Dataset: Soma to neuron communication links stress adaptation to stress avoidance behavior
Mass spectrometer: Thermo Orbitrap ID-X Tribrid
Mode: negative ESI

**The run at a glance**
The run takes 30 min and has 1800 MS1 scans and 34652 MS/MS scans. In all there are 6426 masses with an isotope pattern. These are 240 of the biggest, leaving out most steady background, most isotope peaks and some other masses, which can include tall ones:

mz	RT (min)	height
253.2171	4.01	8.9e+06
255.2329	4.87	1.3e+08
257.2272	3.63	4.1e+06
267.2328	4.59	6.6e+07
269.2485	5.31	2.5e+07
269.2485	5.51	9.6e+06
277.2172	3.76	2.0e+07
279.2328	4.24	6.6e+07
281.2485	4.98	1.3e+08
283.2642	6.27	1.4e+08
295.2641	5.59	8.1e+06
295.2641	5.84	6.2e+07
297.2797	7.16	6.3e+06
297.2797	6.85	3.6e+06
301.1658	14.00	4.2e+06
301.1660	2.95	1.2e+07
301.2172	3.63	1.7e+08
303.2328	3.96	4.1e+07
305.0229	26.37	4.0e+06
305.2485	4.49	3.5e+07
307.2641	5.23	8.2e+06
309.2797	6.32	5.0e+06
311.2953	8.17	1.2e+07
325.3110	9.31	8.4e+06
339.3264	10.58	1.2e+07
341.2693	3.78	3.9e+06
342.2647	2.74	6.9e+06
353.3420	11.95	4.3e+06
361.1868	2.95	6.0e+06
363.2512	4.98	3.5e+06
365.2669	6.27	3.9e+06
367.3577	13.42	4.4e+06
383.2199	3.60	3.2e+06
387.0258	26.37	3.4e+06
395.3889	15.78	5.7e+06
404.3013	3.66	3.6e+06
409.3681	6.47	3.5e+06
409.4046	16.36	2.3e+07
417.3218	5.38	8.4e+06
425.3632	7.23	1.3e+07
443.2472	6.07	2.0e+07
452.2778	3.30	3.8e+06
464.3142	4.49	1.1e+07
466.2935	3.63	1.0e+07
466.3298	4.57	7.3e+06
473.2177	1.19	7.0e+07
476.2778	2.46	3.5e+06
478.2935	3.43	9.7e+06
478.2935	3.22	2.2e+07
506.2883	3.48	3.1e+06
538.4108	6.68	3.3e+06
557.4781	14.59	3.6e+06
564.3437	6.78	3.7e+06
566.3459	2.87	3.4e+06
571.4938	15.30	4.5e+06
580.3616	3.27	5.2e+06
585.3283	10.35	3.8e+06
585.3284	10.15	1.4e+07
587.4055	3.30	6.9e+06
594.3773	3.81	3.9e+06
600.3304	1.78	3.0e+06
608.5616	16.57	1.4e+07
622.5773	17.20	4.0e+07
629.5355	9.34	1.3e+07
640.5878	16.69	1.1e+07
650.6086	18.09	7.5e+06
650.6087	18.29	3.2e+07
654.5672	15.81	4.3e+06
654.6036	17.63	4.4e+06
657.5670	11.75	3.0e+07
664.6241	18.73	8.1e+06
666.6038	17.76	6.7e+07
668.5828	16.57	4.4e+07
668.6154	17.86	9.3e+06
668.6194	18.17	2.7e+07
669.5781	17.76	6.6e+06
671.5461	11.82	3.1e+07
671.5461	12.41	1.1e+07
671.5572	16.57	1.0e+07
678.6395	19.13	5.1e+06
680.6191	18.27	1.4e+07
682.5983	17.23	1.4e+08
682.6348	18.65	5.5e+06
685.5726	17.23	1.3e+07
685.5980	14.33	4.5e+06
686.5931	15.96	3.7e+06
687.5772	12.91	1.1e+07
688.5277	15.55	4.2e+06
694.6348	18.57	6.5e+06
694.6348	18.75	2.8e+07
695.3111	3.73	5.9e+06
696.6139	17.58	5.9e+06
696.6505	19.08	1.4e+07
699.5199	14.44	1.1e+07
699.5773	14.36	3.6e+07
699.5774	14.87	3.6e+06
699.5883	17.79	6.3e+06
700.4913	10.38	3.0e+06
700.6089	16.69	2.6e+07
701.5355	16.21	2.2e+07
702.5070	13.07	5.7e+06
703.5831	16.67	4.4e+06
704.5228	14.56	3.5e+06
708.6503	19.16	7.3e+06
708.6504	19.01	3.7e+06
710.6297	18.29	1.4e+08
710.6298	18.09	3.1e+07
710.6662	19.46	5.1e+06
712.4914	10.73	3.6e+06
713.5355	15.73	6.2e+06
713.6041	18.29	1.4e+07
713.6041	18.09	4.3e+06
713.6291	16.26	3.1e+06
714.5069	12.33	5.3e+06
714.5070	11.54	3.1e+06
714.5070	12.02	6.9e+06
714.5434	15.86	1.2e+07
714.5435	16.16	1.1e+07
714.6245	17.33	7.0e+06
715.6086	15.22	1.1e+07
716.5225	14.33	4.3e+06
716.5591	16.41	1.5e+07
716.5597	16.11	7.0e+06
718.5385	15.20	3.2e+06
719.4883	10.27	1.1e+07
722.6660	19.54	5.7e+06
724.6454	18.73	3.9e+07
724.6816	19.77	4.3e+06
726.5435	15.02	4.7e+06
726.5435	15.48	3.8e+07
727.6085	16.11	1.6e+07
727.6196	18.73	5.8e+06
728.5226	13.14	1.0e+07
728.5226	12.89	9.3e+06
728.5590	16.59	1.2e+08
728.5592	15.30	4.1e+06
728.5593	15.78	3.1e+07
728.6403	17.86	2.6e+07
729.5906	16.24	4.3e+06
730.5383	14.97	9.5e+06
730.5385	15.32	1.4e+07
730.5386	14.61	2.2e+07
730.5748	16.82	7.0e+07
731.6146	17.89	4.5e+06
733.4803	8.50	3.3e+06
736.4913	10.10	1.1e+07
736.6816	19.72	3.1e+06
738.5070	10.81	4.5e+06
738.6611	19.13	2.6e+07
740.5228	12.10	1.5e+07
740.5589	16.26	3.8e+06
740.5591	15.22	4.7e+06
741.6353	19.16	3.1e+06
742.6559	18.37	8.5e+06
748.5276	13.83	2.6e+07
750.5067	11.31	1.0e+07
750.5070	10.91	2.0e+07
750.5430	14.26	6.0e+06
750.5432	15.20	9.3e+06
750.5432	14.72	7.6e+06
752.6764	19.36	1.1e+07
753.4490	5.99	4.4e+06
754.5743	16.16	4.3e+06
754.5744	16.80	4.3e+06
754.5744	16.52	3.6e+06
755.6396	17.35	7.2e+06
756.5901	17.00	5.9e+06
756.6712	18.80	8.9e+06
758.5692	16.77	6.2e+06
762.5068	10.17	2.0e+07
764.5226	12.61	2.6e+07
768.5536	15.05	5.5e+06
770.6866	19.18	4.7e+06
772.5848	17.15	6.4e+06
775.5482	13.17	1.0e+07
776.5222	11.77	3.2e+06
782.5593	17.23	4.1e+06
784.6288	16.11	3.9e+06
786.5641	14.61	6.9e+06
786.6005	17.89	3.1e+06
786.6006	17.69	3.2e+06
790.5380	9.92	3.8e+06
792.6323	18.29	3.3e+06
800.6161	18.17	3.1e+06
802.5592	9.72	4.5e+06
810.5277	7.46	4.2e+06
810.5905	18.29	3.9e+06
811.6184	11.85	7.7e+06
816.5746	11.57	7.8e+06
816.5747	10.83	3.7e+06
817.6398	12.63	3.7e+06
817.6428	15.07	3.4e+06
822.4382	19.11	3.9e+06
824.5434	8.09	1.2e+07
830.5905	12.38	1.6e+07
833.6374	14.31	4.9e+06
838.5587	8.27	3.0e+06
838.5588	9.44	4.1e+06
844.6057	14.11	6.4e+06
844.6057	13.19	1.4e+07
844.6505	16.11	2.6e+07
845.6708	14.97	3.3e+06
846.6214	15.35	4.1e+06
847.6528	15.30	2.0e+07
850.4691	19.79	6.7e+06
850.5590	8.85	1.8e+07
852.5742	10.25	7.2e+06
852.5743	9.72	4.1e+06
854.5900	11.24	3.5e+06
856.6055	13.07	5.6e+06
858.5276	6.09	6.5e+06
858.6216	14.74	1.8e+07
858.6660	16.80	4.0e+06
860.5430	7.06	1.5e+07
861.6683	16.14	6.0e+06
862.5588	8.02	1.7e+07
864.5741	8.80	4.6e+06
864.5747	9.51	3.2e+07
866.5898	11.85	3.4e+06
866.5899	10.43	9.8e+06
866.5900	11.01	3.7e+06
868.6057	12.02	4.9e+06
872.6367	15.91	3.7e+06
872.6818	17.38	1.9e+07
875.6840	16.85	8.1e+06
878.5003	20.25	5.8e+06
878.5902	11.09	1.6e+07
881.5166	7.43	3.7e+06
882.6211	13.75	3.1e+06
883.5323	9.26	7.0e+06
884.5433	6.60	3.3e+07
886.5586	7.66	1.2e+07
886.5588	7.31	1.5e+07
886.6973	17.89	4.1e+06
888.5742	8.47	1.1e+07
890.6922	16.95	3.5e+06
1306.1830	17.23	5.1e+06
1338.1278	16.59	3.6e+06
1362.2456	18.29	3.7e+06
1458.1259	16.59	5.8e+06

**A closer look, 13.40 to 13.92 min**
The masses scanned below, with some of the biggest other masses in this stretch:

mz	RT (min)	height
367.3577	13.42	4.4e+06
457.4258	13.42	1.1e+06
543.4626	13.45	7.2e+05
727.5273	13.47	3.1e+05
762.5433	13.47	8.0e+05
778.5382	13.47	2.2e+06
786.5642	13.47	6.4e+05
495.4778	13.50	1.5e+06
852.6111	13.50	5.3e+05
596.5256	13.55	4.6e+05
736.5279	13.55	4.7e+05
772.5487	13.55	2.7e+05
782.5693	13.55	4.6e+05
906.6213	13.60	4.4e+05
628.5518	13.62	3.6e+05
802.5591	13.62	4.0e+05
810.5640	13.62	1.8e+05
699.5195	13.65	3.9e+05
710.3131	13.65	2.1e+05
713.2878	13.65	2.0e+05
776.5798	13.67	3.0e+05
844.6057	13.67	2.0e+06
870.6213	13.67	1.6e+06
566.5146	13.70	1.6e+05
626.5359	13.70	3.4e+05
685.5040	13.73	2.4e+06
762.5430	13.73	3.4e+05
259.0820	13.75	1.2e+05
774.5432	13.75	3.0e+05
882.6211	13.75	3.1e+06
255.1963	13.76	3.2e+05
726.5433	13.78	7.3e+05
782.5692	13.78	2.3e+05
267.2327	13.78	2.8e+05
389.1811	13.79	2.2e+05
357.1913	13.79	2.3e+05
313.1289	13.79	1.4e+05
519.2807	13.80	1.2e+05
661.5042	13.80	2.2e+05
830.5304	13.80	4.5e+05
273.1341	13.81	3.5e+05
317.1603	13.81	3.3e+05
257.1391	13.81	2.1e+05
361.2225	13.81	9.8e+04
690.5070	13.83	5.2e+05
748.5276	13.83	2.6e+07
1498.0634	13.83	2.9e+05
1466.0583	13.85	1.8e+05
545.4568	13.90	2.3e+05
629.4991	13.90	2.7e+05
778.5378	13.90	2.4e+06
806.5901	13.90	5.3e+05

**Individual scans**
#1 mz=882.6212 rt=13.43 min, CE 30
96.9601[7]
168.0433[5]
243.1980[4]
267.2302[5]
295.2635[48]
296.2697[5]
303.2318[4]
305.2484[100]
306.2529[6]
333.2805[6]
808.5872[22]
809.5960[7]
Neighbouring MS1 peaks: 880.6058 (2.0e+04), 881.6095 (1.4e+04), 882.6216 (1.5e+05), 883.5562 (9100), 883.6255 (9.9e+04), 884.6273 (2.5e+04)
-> Lipid: PC 19:1_20:3 (C47H86NO8P, [M+CH3COO]-).
Fragment ions: 168.0433 C4H11NO4P-; 295.2635 C19H35O2-; 305.2484 C20H33O2-; 333.2805 C22H37O2-; 808.5872 C46H83NO8P-

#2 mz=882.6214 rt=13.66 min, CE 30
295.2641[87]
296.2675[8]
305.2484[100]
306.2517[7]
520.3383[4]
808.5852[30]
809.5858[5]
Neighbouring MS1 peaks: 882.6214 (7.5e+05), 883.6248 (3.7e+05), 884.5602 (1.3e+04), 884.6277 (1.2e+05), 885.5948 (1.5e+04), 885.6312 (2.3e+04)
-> [M+CH3COO]- of PC 19:1_20:3, C47H86NO8P (rule-based lipid annotation).
Fragment ions: 295.2641 C19H35O2-; 305.2484 C20H33O2-; 808.5852 C46H83NO8P-

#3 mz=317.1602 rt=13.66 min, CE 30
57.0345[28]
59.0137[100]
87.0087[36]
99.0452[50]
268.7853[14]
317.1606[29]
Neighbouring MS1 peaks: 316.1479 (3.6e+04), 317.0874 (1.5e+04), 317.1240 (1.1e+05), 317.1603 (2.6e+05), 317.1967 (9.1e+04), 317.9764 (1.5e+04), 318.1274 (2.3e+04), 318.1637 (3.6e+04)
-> The ion is C15H25O7-.
Fragment ions: 57.0345 C3H5O-; 59.0137 C2H3O2-; 87.0087 C3H3O3-; 99.0452 C5H7O2-; 317.1606 C15H25O7- precursor

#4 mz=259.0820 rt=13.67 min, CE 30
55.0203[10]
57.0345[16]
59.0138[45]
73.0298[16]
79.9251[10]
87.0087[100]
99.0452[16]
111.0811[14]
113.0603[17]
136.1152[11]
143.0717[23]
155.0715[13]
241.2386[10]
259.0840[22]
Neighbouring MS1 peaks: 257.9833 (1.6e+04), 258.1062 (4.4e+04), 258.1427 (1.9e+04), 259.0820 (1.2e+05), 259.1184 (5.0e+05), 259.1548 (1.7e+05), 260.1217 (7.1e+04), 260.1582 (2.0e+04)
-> The ion is C11H15O7-.
Fragment ions: 57.0345 C3H5O-; 59.0138 C2H3O2-; 73.0298 C3H5O2-; 87.0087 C3H3O3-; 99.0452 C5H7O2-; 111.0811 C7H11O-; 113.0603 C6H9O2-; 143.0717 C7H11O3-; 155.0715 C8H11O3-; 259.0840 C11H15O7- precursor

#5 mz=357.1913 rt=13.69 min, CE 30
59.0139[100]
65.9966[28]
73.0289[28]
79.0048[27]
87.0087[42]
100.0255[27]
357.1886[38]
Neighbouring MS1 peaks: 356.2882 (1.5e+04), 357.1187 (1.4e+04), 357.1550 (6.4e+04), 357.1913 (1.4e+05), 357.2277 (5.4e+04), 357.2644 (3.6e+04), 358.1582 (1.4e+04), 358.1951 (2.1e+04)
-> The ion is C18H29O7-.
Fragment ions: 59.0139 C2H3O2-; 73.0289 C3H5O2-; 87.0087 C3H3O3-; 357.1886 C18H29O7- precursor

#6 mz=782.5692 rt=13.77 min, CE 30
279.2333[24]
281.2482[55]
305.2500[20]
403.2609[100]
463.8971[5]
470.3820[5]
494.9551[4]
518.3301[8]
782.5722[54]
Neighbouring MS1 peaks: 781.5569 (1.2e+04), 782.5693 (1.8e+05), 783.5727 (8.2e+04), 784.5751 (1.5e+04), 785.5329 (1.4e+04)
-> Ion C44H81NO8P-, likely [M-H]- of C44H82NO8P; structure open. Likely class: Glycerophospholipids.
Fragment ions: 279.2333 C18H31O2-; 281.2482 C18H33O2-; 403.2609 C21H40O5P-; 782.5722 C44H81NO8P- precursor

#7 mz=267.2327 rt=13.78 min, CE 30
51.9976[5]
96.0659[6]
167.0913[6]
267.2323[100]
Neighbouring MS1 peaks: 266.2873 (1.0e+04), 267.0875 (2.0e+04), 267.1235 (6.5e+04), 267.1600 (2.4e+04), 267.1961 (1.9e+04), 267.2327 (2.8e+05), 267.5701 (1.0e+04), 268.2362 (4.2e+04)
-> The ion is C17H31O2-. Possibly formed in the source.

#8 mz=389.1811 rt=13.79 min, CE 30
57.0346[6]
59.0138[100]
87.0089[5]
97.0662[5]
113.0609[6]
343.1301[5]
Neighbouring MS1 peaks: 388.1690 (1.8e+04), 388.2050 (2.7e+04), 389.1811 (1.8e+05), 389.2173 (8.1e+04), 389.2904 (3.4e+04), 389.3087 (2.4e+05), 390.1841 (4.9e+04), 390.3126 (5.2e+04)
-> The ion is C18H29O9-.
Fragment ions: 57.0346 C3H5O-; 59.0138 C2H3O2-; 87.0089 C3H3O3-; 97.0662 C6H9O-; 113.0609 C6H9O2-

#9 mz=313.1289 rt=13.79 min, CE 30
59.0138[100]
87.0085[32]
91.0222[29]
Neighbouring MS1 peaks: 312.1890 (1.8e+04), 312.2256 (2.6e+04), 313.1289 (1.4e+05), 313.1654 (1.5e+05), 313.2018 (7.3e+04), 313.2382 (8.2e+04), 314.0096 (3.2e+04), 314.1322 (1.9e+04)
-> Ion formula probably C15H21O7-. A better scan would help confirm this. The spectrum may be mixed.
Fragment ions: 59.0138 C2H3O2-; 87.0085 C3H3O3-

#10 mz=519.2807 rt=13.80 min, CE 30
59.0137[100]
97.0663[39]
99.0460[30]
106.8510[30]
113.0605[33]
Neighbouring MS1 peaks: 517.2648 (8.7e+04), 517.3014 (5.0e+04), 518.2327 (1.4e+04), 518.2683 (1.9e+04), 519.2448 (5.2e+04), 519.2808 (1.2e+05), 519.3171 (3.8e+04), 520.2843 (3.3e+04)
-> Ion formula probably C25H43O11-. This ion alone may not settle the call.
Fragment ions: 59.0137 C2H3O2-; 97.0663 C6H9O-; 99.0460 C5H7O2-; 113.0605 C6H9O2-

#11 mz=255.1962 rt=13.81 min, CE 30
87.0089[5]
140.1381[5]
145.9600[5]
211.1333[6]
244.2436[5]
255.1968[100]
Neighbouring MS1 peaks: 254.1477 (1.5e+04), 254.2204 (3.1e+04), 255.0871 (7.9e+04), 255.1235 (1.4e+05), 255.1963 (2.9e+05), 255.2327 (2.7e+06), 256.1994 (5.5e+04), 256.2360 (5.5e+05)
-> Ion formula probably C15H27O3-. The spectrum may be mixed.

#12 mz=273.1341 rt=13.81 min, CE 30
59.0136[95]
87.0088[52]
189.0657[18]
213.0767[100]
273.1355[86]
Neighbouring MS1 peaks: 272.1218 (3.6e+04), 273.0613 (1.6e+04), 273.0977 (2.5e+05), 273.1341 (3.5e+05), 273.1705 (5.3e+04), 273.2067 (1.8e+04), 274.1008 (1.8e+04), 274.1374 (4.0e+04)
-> The ion is C13H21O6-.
Fragment ions: 59.0136 C2H3O2-; 87.0088 C3H3O3-; 213.0767 C10H13O5-; 273.1355 C13H21O6- precursor

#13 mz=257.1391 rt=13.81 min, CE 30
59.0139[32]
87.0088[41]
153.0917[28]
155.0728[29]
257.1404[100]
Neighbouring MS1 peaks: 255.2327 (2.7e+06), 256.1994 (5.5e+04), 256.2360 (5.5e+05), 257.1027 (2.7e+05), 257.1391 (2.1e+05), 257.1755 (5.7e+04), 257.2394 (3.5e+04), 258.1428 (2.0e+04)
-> The ion is C13H21O5-.
Fragment ions: 59.0139 C2H3O2-; 87.0088 C3H3O3-; 153.0917 C9H13O2-; 257.1404 C13H21O5- precursor

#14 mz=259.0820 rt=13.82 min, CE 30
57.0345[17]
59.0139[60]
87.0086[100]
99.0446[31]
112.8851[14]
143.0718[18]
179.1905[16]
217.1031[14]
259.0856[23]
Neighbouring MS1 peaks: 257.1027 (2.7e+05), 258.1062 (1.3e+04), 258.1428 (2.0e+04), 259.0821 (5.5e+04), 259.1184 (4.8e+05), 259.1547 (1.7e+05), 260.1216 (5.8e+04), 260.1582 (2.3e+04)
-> The ion is C11H15O7-.
Fragment ions: 57.0345 C3H5O-; 59.0139 C2H3O2-; 87.0086 C3H3O3-; 99.0446 C5H7O2-; 143.0718 C7H11O3-

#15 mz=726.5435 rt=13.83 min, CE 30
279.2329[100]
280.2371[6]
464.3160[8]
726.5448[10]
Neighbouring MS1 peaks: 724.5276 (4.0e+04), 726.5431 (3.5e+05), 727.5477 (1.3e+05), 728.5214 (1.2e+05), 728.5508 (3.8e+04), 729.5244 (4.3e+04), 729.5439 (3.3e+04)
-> Ion C41H77NO7P-, likely [M-H]- of C41H78NO7P; structure open. Likely class: Glycerophospholipids.
Fragment ions: 279.2329 C18H31O2-; 726.5448 C41H77NO7P- precursor

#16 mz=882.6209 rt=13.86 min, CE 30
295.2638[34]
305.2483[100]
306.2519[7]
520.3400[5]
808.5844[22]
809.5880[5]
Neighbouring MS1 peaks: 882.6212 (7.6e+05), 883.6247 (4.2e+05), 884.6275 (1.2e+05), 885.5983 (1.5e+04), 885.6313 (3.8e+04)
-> [M+CH3COO]- of PC 19:1_20:3, C47H86NO8P (rule-based lipid annotation).
Fragment ions: 295.2638 C19H35O2-; 305.2483 C20H33O2-; 520.3400 C26H51NO7P-; 808.5844 C46H83NO8P-

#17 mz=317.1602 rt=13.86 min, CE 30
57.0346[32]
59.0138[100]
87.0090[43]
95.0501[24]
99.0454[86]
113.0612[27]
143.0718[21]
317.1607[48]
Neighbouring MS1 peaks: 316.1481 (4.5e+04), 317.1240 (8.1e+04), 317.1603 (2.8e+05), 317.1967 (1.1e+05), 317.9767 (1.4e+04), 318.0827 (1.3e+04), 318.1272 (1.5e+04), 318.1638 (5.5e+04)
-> The ion is C15H25O7-.
Fragment ions: 57.0346 C3H5O-; 59.0138 C2H3O2-; 87.0090 C3H3O3-; 95.0501 C6H7O-; 99.0454 C5H7O2-; 113.0612 C6H9O2-; 143.0718 C7H11O3-; 317.1607 C15H25O7- precursor

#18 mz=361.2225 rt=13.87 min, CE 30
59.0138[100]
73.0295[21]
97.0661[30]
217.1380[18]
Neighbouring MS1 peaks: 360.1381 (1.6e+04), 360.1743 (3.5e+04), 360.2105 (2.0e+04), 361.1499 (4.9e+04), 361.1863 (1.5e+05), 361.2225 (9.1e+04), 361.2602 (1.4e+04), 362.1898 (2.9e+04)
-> The ion is C18H33O7-.
Fragment ions: 59.0138 C2H3O2-; 73.0295 C3H5O2-; 97.0661 C6H9O-

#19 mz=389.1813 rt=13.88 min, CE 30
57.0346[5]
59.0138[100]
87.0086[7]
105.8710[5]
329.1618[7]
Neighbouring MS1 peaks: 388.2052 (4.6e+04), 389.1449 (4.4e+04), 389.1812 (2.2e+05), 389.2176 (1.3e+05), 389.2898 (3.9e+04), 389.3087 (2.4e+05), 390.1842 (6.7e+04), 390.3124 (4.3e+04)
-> The ion is C18H29O9-.
Fragment ions: 57.0346 C3H5O-; 59.0138 C2H3O2-; 87.0086 C3H3O3-

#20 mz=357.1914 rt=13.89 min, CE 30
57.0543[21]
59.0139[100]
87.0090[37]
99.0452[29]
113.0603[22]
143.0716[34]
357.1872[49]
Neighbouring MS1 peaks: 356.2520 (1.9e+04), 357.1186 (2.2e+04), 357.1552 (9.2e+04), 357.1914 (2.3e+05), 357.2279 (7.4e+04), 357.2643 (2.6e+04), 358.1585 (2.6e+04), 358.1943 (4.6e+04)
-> The ion is C18H29O7-.
Fragment ions: 59.0139 C2H3O2-; 87.0090 C3H3O3-; 99.0452 C5H7O2-; 113.0603 C6H9O2-; 143.0716 C7H11O3-

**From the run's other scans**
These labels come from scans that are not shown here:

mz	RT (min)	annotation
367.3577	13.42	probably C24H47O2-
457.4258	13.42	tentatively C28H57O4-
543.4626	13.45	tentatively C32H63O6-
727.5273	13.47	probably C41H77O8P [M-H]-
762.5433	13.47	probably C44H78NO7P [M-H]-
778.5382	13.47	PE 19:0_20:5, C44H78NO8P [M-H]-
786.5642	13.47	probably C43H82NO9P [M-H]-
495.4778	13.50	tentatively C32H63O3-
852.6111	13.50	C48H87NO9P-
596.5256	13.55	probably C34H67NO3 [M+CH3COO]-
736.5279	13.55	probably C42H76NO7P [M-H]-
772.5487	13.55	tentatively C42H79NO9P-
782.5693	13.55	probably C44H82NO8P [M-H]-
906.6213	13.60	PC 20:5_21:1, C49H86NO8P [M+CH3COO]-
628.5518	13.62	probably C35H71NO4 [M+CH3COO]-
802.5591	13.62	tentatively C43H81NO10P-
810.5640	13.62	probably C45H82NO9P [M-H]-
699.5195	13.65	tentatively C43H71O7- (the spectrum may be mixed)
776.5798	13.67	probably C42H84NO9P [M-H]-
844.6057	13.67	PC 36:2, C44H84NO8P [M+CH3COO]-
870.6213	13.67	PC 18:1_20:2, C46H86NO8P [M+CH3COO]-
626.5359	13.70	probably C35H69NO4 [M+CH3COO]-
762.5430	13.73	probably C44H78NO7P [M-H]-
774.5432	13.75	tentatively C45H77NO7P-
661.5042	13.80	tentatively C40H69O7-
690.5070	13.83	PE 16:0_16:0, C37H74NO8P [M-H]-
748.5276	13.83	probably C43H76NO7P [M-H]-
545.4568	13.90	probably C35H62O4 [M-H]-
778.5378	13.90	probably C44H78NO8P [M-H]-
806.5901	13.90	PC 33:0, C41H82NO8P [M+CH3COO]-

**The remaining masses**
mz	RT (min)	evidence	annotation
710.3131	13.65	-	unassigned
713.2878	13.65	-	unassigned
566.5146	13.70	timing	probably [M-H]- of the molecule that gives 626.5359 (C35H69NO4)
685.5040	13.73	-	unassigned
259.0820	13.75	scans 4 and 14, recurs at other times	C11H15O7- (perhaps background, or a peak's tail)
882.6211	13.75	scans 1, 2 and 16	PC 19:1_20:3, C47H86NO8P [M+CH3COO]-
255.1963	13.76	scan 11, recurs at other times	tentatively C15H27O3- (the spectrum may be mixed) (perhaps background, or a peak's tail)
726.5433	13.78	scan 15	probably C41H78NO7P [M-H]-
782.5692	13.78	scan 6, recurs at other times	probably C44H82NO8P [M-H]- (perhaps background, or a peak's tail)
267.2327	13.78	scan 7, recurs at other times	probably C17H31O2- (perhaps background, or a peak's tail)
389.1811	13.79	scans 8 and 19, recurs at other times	C18H29O9- (perhaps background, or a peak's tail)
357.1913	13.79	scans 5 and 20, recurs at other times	C18H29O7- (perhaps background, or a peak's tail)
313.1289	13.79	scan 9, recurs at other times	tentatively C15H21O7- (the spectrum may be mixed) (perhaps background, or a peak's tail)
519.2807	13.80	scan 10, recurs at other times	tentatively C25H43O11- (perhaps background, or a peak's tail)
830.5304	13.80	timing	probably [M-H+CH3COONa]- of the molecule that gives 748.5276 (C43H76NO7P)
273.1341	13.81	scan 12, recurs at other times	C13H21O6- (perhaps background, or a peak's tail)
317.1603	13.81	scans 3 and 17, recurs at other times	C15H25O7- (perhaps background, or a peak's tail)
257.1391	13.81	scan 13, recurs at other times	C13H21O5- (perhaps background, or a peak's tail)
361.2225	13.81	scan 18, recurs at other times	C18H33O7- (perhaps background, or a peak's tail)
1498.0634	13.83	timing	probably [2M-H]- of the molecule that gives 748.5276 (C43H76NO7P)
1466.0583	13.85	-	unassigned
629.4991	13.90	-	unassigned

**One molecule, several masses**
- At 13.70 min, 2 masses probably come from one molecule, C35H69NO4: 626.5359 [M+CH3COO]- and 566.5146 [M-H]-.
- At 13.83 min, 3 masses probably come from one molecule, C43H76NO7P: 748.5276 [M-H]-, 830.5304 [M-H+CH3COONa]- and 1498.0634 [2M-H]-.